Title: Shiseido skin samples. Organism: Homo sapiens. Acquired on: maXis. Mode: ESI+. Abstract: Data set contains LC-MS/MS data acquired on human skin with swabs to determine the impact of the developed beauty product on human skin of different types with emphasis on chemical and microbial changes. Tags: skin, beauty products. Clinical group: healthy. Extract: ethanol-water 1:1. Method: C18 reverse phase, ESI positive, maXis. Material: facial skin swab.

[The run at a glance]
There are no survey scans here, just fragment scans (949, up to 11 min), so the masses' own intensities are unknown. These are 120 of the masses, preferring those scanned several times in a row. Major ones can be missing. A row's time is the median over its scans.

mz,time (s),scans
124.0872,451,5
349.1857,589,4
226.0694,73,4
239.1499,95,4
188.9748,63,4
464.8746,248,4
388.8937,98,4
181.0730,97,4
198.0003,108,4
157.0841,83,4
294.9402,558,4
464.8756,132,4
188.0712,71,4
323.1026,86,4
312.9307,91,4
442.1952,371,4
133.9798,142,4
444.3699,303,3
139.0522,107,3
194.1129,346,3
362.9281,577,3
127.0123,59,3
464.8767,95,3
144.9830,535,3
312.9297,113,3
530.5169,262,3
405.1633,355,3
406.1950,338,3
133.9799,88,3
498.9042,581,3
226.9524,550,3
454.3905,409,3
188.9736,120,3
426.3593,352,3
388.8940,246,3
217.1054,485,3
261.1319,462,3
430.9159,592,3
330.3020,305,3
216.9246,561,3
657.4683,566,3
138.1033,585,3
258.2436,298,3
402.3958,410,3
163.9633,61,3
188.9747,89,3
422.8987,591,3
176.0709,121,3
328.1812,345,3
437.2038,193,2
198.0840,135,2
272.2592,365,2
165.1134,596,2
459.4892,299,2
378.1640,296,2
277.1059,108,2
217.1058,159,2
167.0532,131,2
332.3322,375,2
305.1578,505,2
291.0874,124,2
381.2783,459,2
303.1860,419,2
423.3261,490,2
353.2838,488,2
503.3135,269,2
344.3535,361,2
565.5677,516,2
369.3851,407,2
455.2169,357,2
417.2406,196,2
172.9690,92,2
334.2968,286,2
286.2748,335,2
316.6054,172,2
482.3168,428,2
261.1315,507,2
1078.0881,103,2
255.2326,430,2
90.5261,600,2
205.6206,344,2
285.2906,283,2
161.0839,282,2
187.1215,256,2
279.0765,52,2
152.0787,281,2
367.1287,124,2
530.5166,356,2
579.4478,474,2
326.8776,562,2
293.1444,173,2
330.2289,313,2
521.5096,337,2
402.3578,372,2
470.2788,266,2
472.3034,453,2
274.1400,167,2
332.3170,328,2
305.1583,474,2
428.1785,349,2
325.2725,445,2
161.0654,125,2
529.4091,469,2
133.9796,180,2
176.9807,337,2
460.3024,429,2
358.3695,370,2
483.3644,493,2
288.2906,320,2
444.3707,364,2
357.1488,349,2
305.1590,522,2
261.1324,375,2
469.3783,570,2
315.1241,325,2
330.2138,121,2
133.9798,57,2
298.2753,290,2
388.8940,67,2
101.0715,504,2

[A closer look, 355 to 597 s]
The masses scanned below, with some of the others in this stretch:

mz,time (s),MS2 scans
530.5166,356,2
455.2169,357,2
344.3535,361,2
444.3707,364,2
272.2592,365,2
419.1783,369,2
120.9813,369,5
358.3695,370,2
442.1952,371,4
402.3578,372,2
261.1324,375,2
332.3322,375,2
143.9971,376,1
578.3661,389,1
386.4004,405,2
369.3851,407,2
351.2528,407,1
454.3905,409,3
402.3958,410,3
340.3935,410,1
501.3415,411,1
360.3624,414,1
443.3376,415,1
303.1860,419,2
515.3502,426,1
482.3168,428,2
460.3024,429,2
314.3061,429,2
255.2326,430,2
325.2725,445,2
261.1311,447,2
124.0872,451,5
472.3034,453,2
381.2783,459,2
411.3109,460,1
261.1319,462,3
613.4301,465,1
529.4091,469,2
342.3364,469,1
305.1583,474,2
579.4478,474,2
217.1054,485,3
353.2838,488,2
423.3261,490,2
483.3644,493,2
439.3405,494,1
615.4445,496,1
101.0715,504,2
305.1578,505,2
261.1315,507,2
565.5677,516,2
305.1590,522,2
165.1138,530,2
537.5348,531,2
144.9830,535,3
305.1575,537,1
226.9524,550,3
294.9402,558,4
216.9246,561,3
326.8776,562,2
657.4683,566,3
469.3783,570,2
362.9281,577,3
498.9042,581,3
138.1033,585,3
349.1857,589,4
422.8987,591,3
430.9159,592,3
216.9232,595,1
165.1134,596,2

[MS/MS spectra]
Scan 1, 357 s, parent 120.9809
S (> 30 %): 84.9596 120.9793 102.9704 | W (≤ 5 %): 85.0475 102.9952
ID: Probably not a sample metabolite as such: calcium adduct ion, CaCH5O4+. This scan alone may not settle the call. Confidence 0.80.

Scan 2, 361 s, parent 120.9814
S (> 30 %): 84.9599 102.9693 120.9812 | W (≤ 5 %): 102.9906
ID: Probably not a sample metabolite as such: calcium adduct ion, CaCH5O4+. This scan alone may not settle the call. Confidence 0.80.

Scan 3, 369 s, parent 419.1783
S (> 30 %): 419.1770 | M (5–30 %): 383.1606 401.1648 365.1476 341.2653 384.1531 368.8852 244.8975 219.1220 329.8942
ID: Neutral losses: H2O to 401.1648, 2 H2O to 383.1606, 3 H2O to 365.1476. Tentative formulas, best first: C16H27N4O9+ 0.25; C19H28N2NaO7+ 0.16. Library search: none.

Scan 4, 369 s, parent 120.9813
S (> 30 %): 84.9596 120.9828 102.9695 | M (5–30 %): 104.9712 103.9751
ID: Probably not a sample metabolite as such: calcium adduct ion, CaCH5O4+. This scan alone may not settle the call. Confidence 0.78.

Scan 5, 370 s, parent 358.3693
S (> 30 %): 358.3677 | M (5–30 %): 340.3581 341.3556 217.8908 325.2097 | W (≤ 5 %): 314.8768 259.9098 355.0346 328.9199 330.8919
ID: Ion formula probably C22H48NO2+.

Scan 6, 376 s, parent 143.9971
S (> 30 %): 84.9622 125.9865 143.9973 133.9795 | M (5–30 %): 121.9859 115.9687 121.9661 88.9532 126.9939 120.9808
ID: Reads as inorganic or metal-containing ion. This scan alone may not settle the call. Confidence 0.77.

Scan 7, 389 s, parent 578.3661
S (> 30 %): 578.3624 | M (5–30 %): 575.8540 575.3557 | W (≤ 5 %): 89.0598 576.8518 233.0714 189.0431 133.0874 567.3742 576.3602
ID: No formula scored well. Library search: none.

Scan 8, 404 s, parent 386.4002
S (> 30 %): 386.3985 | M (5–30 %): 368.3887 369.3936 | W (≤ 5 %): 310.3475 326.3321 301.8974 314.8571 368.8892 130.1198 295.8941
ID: Ion formula probably C24H52NO2+. Confidence 0.84.
Peaks:
- 386.3985 = precursor
- 368.3887 = C24H50NO+
- 310.3475 = C21H44N+

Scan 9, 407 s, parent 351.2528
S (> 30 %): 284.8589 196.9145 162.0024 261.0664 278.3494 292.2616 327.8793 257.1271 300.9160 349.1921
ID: Ion formula probably C19H36NaO4+. This ion alone may not settle the call.

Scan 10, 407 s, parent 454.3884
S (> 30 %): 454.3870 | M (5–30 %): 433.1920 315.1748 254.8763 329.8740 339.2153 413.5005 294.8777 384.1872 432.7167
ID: Ion formula probably C25H53NNaO4+. This ion alone may not settle the call.

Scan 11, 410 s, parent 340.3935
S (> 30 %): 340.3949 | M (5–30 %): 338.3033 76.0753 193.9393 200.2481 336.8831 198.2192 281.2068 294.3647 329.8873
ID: Ion formula probably C23H50N+. This scan alone may not settle the call.

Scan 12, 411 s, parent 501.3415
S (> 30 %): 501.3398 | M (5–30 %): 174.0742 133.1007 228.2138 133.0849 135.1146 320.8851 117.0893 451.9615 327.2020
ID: Ion formula C25H50NaO8+; adduct and structure open. This ion alone may not settle the call.

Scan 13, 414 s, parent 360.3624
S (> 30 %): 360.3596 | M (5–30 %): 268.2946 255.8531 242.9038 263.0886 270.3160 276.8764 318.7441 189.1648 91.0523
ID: Ion formula probably C25H46N+.

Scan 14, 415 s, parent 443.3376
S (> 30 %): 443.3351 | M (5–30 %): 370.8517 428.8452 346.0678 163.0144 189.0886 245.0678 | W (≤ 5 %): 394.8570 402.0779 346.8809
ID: Ion formula C23H48NaO6+; adduct and structure open. This ion alone may not settle the call.

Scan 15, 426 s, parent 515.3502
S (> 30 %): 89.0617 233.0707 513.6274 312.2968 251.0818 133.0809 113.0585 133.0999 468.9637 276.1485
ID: Ion formula probably C26H52NaO8+. This ion alone may not settle the call.

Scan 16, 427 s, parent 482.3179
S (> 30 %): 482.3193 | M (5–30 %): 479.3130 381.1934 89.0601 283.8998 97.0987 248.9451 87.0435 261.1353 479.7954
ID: No formula scored well. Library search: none.

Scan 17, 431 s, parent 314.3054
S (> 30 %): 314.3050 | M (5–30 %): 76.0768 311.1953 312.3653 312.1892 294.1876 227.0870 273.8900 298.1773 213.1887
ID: Ion formula probably C19H40NO2+.

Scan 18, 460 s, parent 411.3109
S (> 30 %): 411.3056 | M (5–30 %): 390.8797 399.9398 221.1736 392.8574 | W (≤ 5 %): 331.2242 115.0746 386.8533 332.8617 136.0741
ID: Ion formula probably C24H43O5+. This scan alone may not settle the call.

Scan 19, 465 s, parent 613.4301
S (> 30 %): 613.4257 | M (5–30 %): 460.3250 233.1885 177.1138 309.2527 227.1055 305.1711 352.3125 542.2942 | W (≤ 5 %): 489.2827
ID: Ion formula probably C32H62NaO9+. This ion alone may not settle the call.

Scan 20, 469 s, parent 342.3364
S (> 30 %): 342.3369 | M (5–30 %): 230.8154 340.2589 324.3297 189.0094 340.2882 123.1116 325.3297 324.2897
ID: Ion formula probably C21H44NO2+.

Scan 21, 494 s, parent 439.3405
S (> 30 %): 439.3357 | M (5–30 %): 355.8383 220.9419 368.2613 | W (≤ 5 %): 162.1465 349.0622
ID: Ion formula probably C24H48NaO5+. This ion alone may not settle the call.

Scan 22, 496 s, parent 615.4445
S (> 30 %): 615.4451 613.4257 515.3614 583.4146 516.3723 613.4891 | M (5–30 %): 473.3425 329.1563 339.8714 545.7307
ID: Ion formula probably C32H64NaO9+. This ion alone may not settle the call.

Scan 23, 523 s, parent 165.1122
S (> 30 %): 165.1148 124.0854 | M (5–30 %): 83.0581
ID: Ion formula probably C8H13N4+. This scan alone may not settle the call. Confidence 0.86.
Peaks:
- 165.1148 = precursor
- 124.0854 = C6H10N3+

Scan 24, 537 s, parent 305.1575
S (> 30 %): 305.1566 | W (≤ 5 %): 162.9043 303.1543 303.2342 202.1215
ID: Ion formula C12H26NaO7+; adduct and structure open. This ion alone may not settle the call.

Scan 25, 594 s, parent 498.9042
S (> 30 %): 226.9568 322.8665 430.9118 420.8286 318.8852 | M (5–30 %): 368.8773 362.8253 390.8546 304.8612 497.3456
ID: Reads as salt cluster ion. This scan alone may not settle the call. Confidence 0.55.

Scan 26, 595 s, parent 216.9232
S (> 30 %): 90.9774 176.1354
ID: Probably not a sample metabolite as such: salt cluster ion, C2H2O4ClNa4+. This scan alone may not settle the call. Confidence 0.95.

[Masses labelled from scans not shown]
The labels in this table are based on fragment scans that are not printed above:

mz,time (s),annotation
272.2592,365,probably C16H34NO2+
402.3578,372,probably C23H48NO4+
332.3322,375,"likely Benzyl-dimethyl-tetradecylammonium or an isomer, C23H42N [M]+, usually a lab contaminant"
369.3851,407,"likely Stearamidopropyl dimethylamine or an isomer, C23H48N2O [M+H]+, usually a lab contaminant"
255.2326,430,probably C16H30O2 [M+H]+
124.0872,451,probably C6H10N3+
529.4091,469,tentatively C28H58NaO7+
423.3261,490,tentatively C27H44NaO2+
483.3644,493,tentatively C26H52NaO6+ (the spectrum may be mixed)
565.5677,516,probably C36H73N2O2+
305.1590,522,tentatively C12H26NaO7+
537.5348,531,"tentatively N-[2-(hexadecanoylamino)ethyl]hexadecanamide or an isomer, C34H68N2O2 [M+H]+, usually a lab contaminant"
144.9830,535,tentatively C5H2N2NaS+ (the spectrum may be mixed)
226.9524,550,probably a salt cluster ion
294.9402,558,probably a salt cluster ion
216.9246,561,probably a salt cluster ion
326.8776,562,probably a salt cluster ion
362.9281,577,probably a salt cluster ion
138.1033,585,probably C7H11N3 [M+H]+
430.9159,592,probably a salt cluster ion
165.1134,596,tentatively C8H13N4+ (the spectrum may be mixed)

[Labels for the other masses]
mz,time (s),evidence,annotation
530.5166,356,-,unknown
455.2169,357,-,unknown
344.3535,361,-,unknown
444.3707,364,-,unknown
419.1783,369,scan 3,unknown
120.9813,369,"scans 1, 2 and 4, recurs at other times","probably a calcium adduct ion (perhaps background, or a peak's tail)"
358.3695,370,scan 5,tentatively C22H48NO2+
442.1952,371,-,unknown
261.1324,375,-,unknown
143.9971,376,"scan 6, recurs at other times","probably an inorganic or metal-containing ion (perhaps background, or a peak's tail)"
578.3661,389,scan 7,unknown
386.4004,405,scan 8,tentatively C24H52NO2+
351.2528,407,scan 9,tentatively C19H36NaO4+
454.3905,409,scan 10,tentatively C25H53NNaO4+
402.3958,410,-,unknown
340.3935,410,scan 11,tentatively C23H50N+
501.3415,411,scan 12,probably C25H50NaO8+
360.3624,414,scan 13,tentatively C25H46N+
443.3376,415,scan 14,probably C23H48NaO6+
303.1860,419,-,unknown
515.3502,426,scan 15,tentatively C26H52NaO8+
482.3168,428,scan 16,unknown
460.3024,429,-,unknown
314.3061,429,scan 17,tentatively C19H40NO2+
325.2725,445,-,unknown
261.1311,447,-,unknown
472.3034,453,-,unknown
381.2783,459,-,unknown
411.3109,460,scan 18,tentatively C24H43O5+
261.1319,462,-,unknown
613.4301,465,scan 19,tentatively C32H62NaO9+
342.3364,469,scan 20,tentatively C21H44NO2+
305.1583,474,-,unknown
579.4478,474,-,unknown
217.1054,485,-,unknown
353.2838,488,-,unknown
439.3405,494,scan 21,tentatively C24H48NaO5+
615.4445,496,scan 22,tentatively C32H64NaO9+
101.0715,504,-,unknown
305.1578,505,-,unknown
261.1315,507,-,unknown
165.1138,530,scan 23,tentatively C8H13N4+
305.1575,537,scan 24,probably C12H26NaO7+
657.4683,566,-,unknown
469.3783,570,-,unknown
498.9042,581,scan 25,probably a salt cluster ion
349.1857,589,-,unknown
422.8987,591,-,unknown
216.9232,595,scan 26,probably a salt cluster ion